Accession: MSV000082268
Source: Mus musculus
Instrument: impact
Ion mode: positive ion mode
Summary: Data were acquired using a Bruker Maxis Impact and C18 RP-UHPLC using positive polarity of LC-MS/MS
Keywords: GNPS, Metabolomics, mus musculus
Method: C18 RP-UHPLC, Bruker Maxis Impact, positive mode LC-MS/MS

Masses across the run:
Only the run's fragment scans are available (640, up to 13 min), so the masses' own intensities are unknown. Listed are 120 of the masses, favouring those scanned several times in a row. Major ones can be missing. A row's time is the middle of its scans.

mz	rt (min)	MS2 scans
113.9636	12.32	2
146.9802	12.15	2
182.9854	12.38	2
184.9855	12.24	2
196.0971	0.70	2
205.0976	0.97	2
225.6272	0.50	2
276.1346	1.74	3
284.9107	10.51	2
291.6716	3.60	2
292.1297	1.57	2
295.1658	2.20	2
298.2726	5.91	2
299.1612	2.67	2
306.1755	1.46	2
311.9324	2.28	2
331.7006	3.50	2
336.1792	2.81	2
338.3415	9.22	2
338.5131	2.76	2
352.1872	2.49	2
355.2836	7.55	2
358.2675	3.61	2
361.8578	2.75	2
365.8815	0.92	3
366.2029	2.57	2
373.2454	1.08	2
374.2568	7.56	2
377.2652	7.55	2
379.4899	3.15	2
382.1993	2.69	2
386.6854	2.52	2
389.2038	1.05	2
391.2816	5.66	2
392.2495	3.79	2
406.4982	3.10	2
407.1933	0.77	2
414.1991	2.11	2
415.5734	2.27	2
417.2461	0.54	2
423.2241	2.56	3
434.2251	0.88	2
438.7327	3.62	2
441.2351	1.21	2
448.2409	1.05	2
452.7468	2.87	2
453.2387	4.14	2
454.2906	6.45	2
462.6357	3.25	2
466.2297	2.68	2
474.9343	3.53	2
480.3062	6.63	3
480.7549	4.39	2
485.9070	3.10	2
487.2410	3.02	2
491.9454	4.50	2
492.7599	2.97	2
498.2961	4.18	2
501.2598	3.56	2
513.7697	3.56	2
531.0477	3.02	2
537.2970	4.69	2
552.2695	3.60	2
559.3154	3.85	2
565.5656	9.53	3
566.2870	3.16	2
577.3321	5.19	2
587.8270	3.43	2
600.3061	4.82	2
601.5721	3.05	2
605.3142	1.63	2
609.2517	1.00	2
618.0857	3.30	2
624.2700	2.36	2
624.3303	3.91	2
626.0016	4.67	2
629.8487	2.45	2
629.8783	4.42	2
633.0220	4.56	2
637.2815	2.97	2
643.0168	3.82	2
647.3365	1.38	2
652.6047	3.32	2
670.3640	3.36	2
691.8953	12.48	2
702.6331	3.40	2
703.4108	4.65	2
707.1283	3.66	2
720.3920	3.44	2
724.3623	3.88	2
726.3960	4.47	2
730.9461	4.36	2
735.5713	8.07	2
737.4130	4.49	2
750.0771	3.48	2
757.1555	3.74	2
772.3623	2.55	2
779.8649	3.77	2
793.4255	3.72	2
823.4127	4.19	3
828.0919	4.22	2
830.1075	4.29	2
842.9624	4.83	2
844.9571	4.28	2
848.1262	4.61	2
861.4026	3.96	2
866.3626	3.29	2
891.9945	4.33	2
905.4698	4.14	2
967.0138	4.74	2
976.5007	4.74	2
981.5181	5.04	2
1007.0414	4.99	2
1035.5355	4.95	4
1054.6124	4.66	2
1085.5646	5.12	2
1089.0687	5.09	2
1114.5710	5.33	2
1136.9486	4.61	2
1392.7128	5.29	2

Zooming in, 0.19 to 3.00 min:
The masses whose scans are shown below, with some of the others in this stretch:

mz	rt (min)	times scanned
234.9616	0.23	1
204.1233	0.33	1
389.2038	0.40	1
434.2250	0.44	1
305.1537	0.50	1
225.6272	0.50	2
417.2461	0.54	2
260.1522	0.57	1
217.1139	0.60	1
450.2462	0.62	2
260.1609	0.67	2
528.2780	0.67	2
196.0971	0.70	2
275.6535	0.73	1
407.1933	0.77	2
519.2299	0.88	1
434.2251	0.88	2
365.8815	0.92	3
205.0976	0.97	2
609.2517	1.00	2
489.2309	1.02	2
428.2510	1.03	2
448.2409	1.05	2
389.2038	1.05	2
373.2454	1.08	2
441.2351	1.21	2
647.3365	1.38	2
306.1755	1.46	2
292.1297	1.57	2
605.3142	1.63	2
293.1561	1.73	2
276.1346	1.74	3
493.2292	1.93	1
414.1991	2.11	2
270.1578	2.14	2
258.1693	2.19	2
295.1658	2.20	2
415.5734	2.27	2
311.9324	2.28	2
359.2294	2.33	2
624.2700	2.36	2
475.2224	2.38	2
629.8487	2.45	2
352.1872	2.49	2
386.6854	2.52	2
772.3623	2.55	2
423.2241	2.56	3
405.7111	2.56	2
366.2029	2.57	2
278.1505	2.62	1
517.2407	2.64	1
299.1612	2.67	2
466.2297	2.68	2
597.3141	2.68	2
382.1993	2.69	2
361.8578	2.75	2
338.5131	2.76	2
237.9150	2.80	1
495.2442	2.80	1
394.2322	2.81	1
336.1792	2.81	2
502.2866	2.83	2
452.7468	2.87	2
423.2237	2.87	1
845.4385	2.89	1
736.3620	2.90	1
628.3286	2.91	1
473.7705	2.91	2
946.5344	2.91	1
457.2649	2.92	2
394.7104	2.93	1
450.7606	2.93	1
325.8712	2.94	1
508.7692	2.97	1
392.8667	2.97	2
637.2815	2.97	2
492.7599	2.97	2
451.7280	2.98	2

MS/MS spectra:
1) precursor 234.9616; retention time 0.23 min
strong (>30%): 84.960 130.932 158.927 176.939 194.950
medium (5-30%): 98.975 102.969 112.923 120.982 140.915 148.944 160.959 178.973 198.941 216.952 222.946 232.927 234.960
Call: Likely inorganic or metal-containing ion. Estimated probability 0.80.

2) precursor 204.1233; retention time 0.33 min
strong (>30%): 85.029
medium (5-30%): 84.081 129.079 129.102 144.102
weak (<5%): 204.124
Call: Tentative: Acetylcarnitine (C9H18NO4, [M]+), CC(=O)OC(CC(=O)O)C[N+](C)(C)C, or a close isomer. Lipid shorthand: CAR 2:0.
Peak formulas, by exact mass:
  84.081 C5H10N+ (loss of C4H8O4)
  85.029 C4H5O2+ (loss of C5H13NO2)
  144.102 C7H14NO2+ (loss of C2H4O2)
  204.124 precursor

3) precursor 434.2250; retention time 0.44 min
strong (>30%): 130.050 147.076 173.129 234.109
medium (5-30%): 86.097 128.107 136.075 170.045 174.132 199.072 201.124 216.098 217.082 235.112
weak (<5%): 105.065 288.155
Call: Ion C17H32N5O8+, likely [M+H]+ of C17H31N5O8; structure open. Estimated probability 0.99. Class: Polypeptides.
Peak formulas, by exact mass:
  86.097 C5H12N+
  105.065 C3H9N2O2+
  128.107 C7H14NO+
  130.050 C5H8NO3+
  136.075 C8H10NO+
  147.076 C5H11N2O3+
  173.129 C8H17N2O2+
  199.072 C8H11N2O4+
  201.124 C9H17N2O3+
  216.098 C8H14N3O4+
  217.082 C8H13N2O5+
  288.155 C12H22N3O5+ (loss of C5H10N2O3)
Candidates for C17H31N5O8 [M+H]+, with the chance of each:
  CCC(C)C(NC(=O)C(N)CO)C(=O)NC(CO)C(=O)NC(CCC(N)=O)C(=O)O (in silico) 0.08
  CC(C)CC(NC(=O)C(N)CO)C(=O)NC(CO)C(=O)NC(CCC(N)=O)C(=O)O (in silico) 0.07
  not listed 0.85

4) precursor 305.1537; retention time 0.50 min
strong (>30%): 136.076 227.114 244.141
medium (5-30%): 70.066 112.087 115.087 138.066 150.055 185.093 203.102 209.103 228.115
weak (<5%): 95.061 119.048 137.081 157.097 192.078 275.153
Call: Small ions: 115.087 C5H11N2O+, 70.066 C4H8N+. No formula scored well. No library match.

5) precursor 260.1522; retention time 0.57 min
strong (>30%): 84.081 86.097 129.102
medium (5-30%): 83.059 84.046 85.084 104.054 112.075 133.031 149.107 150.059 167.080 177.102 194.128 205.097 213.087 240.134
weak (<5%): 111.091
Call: Small ions: 86.097 C5H12N+, 84.081 C5H10N+, 84.046 C4H6NO+. No formula scored well. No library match.

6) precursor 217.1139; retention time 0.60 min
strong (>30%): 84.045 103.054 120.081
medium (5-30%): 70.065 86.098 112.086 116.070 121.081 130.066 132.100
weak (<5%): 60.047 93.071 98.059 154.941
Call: Small ions: 84.045 C4H6NO+, 70.065 C4H8N+. No formula scored well. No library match.

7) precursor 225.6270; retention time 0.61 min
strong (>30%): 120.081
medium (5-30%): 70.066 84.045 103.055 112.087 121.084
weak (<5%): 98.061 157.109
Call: No formula scored well. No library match.

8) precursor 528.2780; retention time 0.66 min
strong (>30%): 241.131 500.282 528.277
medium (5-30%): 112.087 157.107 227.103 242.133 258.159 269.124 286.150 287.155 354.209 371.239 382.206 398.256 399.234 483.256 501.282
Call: Mass differences fit CO to 500.282, CH3NO to 483.256, C5H7NO3 to 399.234. No formula scored well. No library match.

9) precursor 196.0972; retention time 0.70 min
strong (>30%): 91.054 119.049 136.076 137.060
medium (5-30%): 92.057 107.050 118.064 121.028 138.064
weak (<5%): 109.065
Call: [M+H]+ of Tyrosine methyl ester (C10H13NO3); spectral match. COC(=O)C(N)Cc1ccc(O)cc1.
Peak formulas, by exact mass:
  91.054 C7H7+ benzyl/tropylium
  107.050 C7H7O+ hydroxybenzyl
  109.065 C7H9O+ (loss of C3H5NO2)
  118.064 C8H8N+ (loss of C2H6O3)
  119.049 C8H7O+ (loss of C2H7NO2)
  121.028 C7H5O2+ (loss of C3H9NO)
  136.076 C8H10NO+ tyrosine immonium
  137.060 C8H9O2+ (loss of C2H5NO)

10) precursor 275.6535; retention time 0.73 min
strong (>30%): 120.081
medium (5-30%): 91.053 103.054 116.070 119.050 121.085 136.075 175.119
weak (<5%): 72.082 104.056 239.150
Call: No formula scored well. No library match.

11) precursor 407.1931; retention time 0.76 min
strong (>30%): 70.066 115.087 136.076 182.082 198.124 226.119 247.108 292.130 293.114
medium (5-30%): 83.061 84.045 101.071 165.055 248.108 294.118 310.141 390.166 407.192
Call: [M+H]+ of C19H26N4O6; probably Pro-Gln-Tyr, NC(=O)CCC(NC(=O)C1CCCN1)C(=O)NC(Cc1ccc(O)cc1)C(=O)O or a near isomer. Estimated probability 0.79.
Peak formulas, by exact mass:
  70.066 C4H8N+
  83.061 C4H7N2+
  84.045 C4H6NO+
  101.071 C4H9N2O+
  115.087 C5H11N2O+
  136.076 C8H10NO+
  165.055 C9H9O3+
  182.082 C9H12NO3+
  198.124 C9H16N3O2+
  247.108 C13H15N2O3+ (loss of C6H12N2O3)
  292.130 C14H18N3O4+ (loss of C5H9NO2)
  390.166 C19H24N3O6+ (loss of NH3)
  407.192 precursor

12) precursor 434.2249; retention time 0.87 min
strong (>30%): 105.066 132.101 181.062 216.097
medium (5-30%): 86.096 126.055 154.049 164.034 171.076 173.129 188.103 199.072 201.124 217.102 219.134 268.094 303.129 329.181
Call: Ion C17H32N5O8+, likely [M+H]+ of C17H31N5O8; structure open. Estimated probability 0.98.
Peak formulas, by exact mass:
  86.096 C5H12N+
  105.066 C3H9N2O2+
  126.055 C6H8NO2+
  132.101 C6H14NO2+
  154.049 C7H8NO3+
  164.034 C8H6NO3+
  171.076 C7H11N2O3+
  173.129 C8H17N2O2+
  181.062 C8H9N2O3+
  188.103 C7H14N3O3+
  199.072 C8H11N2O4+
  201.124 C9H17N2O3+
  216.097 C8H14N3O4+
  219.134 C9H19N2O4+
  303.129 C11H19N4O6+ (loss of C6H13NO2)
  329.181 C14H25N4O5+ (loss of C3H7NO3)
Candidates for C17H31N5O8 [M+H]+, with the chance of each:
  CC(C)CC(NC(=O)C(CO)NC(=O)C(CCC(N)=O)NC(=O)C(N)CO)C(=O)O (in silico) 0.15
  not listed 0.85

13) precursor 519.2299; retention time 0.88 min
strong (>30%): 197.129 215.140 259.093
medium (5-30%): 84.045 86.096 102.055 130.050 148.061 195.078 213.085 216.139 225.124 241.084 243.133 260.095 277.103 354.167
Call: Ion C21H35N4O11+, likely [M+H]+ of C21H34N4O11; structure open. Estimated probability 0.99.
Peak formulas, by exact mass:
  84.045 C4H6NO+
  86.096 C5H12N+
  102.055 C4H8NO2+
  130.050 C5H8NO3+
  148.061 C5H10NO4+
  197.129 C10H17N2O2+
  213.085 C9H13N2O4+
  215.140 C10H19N2O3+
  216.139 C14H18NO+
  241.084 C15H13O3+
  243.133 C11H19N2O4+
  354.167 C16H24N3O6+ (loss of C5H11NO5)
Candidates for C21H34N4O11 [M+H]+, with the chance of each:
  CC(C)CC(NC(=O)C(N)CCC(=O)O)C(=O)NC(CCC(=O)O)C(=O)NC(CCC(=O)O)C(=O)O (in silico) 0.15
  not listed 0.85

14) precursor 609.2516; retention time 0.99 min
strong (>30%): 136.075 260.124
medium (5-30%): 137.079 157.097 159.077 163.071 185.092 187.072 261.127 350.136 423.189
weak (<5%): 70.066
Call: Ion C26H37N6O11+, likely [M+H]+ of C26H36N6O11; structure open. Estimated probability 0.98.
Peak formulas, by exact mass:
  70.066 C4H8N+
  136.075 C8H10NO+
  157.097 C7H13N2O2+
  159.077 C6H11N2O3+
  185.092 C8H13N2O3+

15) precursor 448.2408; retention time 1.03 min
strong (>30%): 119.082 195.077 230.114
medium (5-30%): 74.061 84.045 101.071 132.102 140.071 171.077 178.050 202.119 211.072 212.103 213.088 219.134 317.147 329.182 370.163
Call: Ion C18H34N5O8+, likely [M+H]+ of C18H33N5O8; structure open. Estimated probability 0.99.
Peak formulas, by exact mass:
  74.061 C3H8NO+
  84.045 C4H6NO+
  101.071 C4H9N2O+
  119.082 C4H11N2O2+
  132.102 C6H14NO2+
  140.071 C7H10NO2+
  171.077 C7H11N2O3+
  178.050 C9H8NO3+
  195.077 C9H11N2O3+
  211.072 C9H11N2O4+
  212.103 C9H14N3O3+
  213.088 C9H13N2O4+
  219.134 C9H19N2O4+
  230.114 C9H16N3O4+
  329.182 C14H25N4O5+ (loss of C4H9NO3)
  370.163 C16H24N3O7+
Candidates for C18H33N5O8 [M+H]+, with the chance of each:
  CC(C)CC(NC(=O)C(CO)NC(=O)C(CCC(N)=O)NC(=O)C(N)C(C)O)C(=O)O (in silico) 0.15
  CCC(C)C(NC(=O)C(CO)NC(=O)C(CCC(N)=O)NC(=O)C(N)C(C)O)C(=O)O (in silico) 0.05
  not listed 0.80

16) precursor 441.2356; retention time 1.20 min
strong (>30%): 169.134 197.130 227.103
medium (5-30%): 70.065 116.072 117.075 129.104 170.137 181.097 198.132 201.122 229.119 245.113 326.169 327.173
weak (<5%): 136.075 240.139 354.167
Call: Ion C20H33N4O7+, likely [M+H]+ of C20H32N4O7; structure open. Estimated probability 0.98.
Peak formulas, by exact mass:
  70.065 C4H8N+
  116.072 C5H10NO2+
  136.075 C8H10NO+
  169.134 C9H17N2O+
  181.097 C9H13N2O2+
  201.122 C9H17N2O3+
  227.103 C10H15N2O4+
  240.139 C16H18NO+
  245.113 C10H17N2O5+ (loss of C10H16N2O2)
  326.169 C15H24N3O5+ (loss of C5H9NO2)
Candidates for C20H32N4O7 [M+H]+, with the chance of each:
  CC(C)C(NC(=O)C1CCCN1)C(=O)NC(CCC(=O)O)C(=O)N1CCCC1C(=O)O (in silico) 0.22
  not listed 0.78

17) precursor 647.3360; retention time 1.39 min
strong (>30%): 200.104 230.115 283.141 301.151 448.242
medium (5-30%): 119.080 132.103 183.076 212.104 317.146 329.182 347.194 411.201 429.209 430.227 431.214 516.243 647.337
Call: Ion C26H47N8O11+, likely [M+H]+ of C26H46N8O11; structure open. Estimated probability 0.94.
Peak formulas, by exact mass:
  119.080 C4H11N2O2+
  132.103 C6H14NO2+
  183.076 C8H11N2O3+
  647.337 precursor
Candidates for C26H46N8O11 [M+H]+, with the chance of each:
  CC(C)CC(NC(=O)C(CO)NC(=O)C(CCC(N)=O)NC(=O)C(NC(=O)C(CCC(N)=O)NC(=O)C(C)N)C(C)O)C(=O)O (in silico) 0.19
  not listed 0.81

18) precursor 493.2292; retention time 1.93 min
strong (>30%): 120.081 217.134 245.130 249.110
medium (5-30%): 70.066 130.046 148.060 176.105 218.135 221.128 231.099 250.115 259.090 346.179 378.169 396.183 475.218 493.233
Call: Ion C23H33N4O8+, likely [M+H]+ of C23H32N4O8; structure open. Estimated probability 1.00.
Peak formulas, by exact mass:
  70.066 C4H8N+
  148.060 C5H10NO4+
  217.134 C13H17N2O+
  221.128 C12H17N2O2+
  475.218 C23H31N4O7+ (loss of H2O)
  493.233 precursor
Candidates for C23H32N4O8 [M+H]+, with the chance of each:
  CC(O)C(NC(=O)C(Cc1ccccc1)NC(=O)C1CCCN1)C(=O)NC(CCC(=O)O)C(=O)O (in silico) 0.20
  not listed 0.80

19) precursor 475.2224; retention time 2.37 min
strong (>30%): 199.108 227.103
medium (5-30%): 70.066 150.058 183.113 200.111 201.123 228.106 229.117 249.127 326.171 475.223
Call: Ion C20H35N4O7S+, likely [M+H]+ of C20H34N4O7S; structure open. Estimated probability 1.00.
Peak formulas, by exact mass:
  70.066 C4H8N+
  150.058 C5H12NO2S+
  183.113 C9H15N2O2+
  199.108 C9H15N2O3+
  201.123 C9H17N2O3+
  229.117 C10H17N2O4+
  475.223 precursor
Candidates for C20H34N4O7S [M+H]+, with the chance of each:
  CSCCC(NC(=O)C(NC(=O)C(CCC(=O)O)NC(=O)C1CCCN1)C(C)C)C(=O)O (in silico) 0.23
  not listed 0.77

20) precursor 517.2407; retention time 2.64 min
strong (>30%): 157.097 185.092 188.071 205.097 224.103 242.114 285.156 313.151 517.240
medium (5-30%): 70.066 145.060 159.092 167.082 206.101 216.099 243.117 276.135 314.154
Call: Ion C24H33N6O7+, likely [M+H]+ of C24H32N6O7; structure open. Estimated probability 0.98.
Peak formulas, by exact mass:
  70.066 C4H8N+
  145.060 C5H9N2O3+
  157.097 C7H13N2O2+
  159.092 C10H11N2+
  167.082 C8H11N2O2+
  185.092 C8H13N2O3+
  188.071 C11H10NO2+
  205.097 C11H13N2O2+
  224.103 C10H14N3O3+
  242.114 C10H16N3O4+
  517.240 precursor
Candidates for C24H32N6O7 [M+H]+, with the chance of each:
  CC(NC(=O)CNC(=O)C(CO)NC(=O)C1CCCN1)C(=O)NC(Cc1c[nH]c2ccccc12)C(=O)O (in silico) 0.23
  not listed 0.77

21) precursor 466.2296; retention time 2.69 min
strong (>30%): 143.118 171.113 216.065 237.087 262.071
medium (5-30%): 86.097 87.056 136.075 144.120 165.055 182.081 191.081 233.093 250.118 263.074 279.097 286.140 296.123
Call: Ion C21H32N5O7+, likely [M+H]+ of C21H31N5O7; structure open. Estimated probability 0.92.
Peak formulas, by exact mass:
  86.097 C5H12N+
  87.056 C3H7N2O+
  136.075 C8H10NO+
  143.118 C7H15N2O+
  165.055 C9H9O3+
  171.113 C8H15N2O2+
  182.081 C9H12NO3+
  191.081 C10H11N2O2+
  216.065 C12H10NO3+
  233.093 C12H13N2O3+
  237.087 C11H13N2O4+
  250.118 C12H16N3O3+
  262.071 C13H12NO5+
  296.123 C13H18N3O5+ (loss of C8H14N2O2)
Candidates for C21H31N5O7 [M+H]+, with the chance of each:
  CC(C)CC(NC(=O)CN)C(=O)NC(CC(N)=O)C(=O)NC(Cc1ccc(O)cc1)C(=O)O (in silico) 0.17
  CCC(C)C(NC(=O)CN)C(=O)NC(CC(N)=O)C(=O)NC(Cc1ccc(O)cc1)C(=O)O (in silico) 0.03
  not listed 0.80

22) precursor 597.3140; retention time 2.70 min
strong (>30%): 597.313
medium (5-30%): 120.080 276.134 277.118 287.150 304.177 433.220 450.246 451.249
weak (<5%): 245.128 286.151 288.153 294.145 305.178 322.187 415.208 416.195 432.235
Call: Ion C29H41N8O6+, likely [M+H]+ of C29H40N8O6; structure open. Estimated probability 0.96. Class: Polypeptides.
Peak formulas, by exact mass:
  276.134 C14H18N3O3+
  597.313 precursor
Candidates for C29H40N8O6 [M+H]+, with the chance of each:
  N=C(N)NCCCC(NC(=O)C(N)Cc1ccccc1)C(=O)NC(CCC(N)=O)C(=O)NC(Cc1ccccc1)C(=O)O (in silico) 0.23
  not listed 0.77

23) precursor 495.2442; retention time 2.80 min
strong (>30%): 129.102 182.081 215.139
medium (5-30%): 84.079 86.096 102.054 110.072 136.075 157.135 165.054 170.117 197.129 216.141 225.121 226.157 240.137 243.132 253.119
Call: Ion C23H35N4O8+, likely [M+H]+ of C23H34N4O8; structure open. Estimated probability 0.95. Class: Polypeptides.
Peak formulas, by exact mass:
  84.079 C5H10N+
  86.096 C5H12N+
  102.054 C4H8NO2+
  110.072 C5H8N3+
  136.075 C8H10NO+
  165.054 C9H9O3+
  170.117 C9H16NO2+
  182.081 C9H12NO3+
  197.129 C10H17N2O2+
  215.139 C10H19N2O3+
  225.121 C11H17N2O3+
  240.137 C16H18NO+
  243.132 C11H19N2O4+
Candidates for C23H34N4O8 [M+H]+, with the chance of each:
  CC(C)CC(NC(=O)C(N)CCC(=O)O)C(=O)NC(C)C(=O)NC(Cc1ccc(O)cc1)C(=O)O (in silico) 0.16
  CCC(C)C(NC(=O)C(N)CCC(=O)O)C(=O)NC(C)C(=O)NC(Cc1ccc(O)cc1)C(=O)O (in silico) 0.03
  not listed 0.81

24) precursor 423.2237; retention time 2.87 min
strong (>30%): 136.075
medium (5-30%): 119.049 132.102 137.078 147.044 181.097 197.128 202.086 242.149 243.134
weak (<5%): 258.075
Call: [M+H]+ of C20H30N4O6; a weak lead is Tyr-Gln-Leu, CC(C)CC(NC(=O)C(CCC(N)=O)NC(=O)C(N)Cc1ccc(O)cc1)C(=O)O or something close to it. This scan alone may not settle the call. Estimated probability 0.51.
Peak formulas, by exact mass:
  119.049 C8H7O+
  132.102 C6H14NO2+
  136.075 C8H10NO+
  147.044 C9H7O2+
  181.097 C9H13N2O2+
  197.128 C10H17N2O2+
  202.086 C12H12NO2+
  242.149 C11H20N3O3+ (loss of C9H11NO3)
  243.134 C11H19N2O4+ (loss of C9H12N2O2)
Candidates for C20H30N4O6 [M+H]+, with the chance of each:
  Tyr-Gln-Leu, CC(C)CC(NC(=O)C(CCC(N)=O)NC(=O)C(N)Cc1ccc(O)cc1)C(=O)O 0.28
  Tyr-Gln-Ile, CCC(C)C(NC(=O)C(CCC(N)=O)NC(=O)C(N)Cc1ccc(O)cc1)C(=O)O 0.09
  not listed 0.63

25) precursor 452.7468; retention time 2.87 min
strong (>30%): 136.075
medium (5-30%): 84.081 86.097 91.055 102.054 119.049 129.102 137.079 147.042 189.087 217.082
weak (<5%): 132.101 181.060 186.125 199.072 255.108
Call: Small ions: 102.054 C4H8NO2+, 86.097 C5H12N+, 84.081 C5H10N+. No formula scored well. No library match.

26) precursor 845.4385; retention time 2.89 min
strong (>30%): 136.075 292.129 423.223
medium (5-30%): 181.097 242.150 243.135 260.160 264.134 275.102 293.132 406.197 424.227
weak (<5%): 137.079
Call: Comes out with scan 24, and the two masses fit one molecule, C20H30N4O6, as [M+H]+ there and [2M+H]+ here. That would make the ion C40H61N8O12+.
Peak formulas, by exact mass:
  136.075 C8H10NO+
  181.097 C9H13N2O2+
  242.150 C11H20N3O3+
  264.134 C13H18N3O3+

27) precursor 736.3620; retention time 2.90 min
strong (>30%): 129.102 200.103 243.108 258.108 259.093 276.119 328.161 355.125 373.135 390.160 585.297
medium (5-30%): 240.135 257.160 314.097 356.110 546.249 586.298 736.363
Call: No formula scored well. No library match.

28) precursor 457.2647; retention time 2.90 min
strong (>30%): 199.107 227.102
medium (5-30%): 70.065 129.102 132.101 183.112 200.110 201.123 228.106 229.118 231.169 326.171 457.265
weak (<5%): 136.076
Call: Ion C21H37N4O7+, likely [M+H]+ of C21H36N4O7; structure open. Estimated probability 0.97.
Peak formulas, by exact mass:
  70.065 C4H8N+
  132.101 C6H14NO2+
  136.076 C8H10NO+
  183.112 C9H15N2O2+
  199.107 C9H15N2O3+
  201.123 C9H17N2O3+
  227.102 C10H15N2O4+
  229.118 C10H17N2O4+
  231.169 C11H23N2O3+
  457.265 precursor

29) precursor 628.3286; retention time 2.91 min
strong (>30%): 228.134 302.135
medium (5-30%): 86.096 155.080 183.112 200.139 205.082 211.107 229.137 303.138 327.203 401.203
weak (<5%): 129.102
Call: Ion C27H46N7O10+, likely [M+H]+ of C27H45N7O10; structure open. Estimated probability 0.99.
Peak formulas, by exact mass:
  86.096 C5H12N+
  155.080 C7H11N2O2+
  183.112 C9H15N2O2+
  200.139 C9H18N3O2+
  211.107 C10H15N2O3+
  228.134 C10H18N3O3+

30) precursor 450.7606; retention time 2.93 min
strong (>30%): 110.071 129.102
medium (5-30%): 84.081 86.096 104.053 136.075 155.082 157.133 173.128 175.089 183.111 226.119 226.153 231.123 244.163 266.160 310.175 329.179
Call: Small ions: 86.096 C5H12N+, 84.081 C5H10N+. No formula scored well. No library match.

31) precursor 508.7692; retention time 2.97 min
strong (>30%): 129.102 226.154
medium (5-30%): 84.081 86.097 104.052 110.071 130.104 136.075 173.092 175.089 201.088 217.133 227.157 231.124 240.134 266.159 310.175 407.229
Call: Small ions: 86.097 C5H12N+, 84.081 C5H10N+. No formula scored well. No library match.

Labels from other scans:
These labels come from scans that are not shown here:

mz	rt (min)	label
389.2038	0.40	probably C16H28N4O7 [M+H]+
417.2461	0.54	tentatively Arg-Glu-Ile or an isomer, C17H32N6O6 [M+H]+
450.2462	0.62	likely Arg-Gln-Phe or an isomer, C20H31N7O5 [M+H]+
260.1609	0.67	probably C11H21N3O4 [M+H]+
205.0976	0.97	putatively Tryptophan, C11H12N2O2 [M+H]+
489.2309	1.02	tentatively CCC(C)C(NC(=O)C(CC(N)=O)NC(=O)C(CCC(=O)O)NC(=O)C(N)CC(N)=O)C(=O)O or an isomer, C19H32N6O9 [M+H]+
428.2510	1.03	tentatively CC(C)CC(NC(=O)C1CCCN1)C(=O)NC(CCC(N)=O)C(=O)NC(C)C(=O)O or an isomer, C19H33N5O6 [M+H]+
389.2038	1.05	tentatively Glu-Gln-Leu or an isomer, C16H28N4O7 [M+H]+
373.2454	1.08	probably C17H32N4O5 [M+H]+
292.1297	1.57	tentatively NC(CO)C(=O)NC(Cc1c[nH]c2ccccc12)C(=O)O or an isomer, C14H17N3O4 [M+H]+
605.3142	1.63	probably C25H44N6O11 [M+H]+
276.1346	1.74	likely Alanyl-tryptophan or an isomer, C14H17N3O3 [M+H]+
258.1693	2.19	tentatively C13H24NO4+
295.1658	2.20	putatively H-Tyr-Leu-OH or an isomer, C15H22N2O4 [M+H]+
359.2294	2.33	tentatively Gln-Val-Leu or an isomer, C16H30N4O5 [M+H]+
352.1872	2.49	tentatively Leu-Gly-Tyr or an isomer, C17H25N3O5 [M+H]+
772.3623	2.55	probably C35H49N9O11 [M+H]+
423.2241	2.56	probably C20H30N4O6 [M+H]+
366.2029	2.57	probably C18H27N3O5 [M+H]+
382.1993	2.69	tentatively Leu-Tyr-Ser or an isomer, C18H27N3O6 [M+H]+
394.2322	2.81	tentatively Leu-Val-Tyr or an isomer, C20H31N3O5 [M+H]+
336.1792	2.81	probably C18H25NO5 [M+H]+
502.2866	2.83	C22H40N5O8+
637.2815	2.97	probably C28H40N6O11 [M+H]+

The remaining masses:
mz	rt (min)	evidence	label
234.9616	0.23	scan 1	probably an inorganic or metal-containing ion
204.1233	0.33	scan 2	tentatively Acetylcarnitine or an isomer, C9H18NO4 [M]+
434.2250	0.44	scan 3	probably C17H31N5O8 [M+H]+
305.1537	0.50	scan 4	unknown
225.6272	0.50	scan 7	unknown
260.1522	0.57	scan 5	unknown
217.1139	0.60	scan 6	unknown
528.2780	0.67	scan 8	unknown
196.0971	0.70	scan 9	putatively Tyrosine methyl ester, C10H13NO3 [M+H]+
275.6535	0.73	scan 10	unknown
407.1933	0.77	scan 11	likely Pro-Gln-Tyr or an isomer, C19H26N4O6 [M+H]+
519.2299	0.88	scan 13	probably C21H34N4O11 [M+H]+
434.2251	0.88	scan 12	probably C17H31N5O8 [M+H]+
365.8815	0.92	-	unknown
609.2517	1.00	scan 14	probably C26H36N6O11 [M+H]+
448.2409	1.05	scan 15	probably C18H33N5O8 [M+H]+
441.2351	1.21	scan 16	probably C20H32N4O7 [M+H]+
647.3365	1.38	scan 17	probably C26H46N8O11 [M+H]+
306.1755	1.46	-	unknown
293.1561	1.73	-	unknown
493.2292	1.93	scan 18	probably C23H32N4O8 [M+H]+
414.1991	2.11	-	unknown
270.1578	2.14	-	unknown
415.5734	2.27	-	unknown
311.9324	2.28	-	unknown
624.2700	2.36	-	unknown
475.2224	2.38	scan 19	probably C20H34N4O7S [M+H]+
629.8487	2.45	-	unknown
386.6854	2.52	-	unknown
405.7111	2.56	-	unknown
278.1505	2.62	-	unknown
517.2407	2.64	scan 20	probably C24H32N6O7 [M+H]+
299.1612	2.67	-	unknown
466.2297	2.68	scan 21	probably C21H31N5O7 [M+H]+
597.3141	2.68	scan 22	probably C29H40N8O6 [M+H]+
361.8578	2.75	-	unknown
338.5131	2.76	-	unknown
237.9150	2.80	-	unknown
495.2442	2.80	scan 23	probably C23H34N4O8 [M+H]+
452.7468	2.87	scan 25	unknown
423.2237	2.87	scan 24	tentatively Tyr-Gln-Leu or an isomer, C20H30N4O6 [M+H]+
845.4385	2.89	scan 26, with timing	probably [2M+H]+ of the molecule that gives 423.2237 (tentatively Tyr-Gln-Leu or an isomer)
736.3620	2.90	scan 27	unknown
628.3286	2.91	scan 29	probably C27H45N7O10 [M+H]+
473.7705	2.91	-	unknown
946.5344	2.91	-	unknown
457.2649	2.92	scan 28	probably C21H36N4O7 [M+H]+
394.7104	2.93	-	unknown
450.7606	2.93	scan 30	unknown
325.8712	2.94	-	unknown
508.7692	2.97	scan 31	unknown
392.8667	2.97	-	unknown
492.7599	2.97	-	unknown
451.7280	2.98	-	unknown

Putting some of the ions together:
- At 2.87 min, 2 masses probably come from one molecule, tentatively Tyr-Gln-Leu or an isomer (C20H30N4O6): 423.2237 [M+H]+ and 845.4385 [2M+H]+.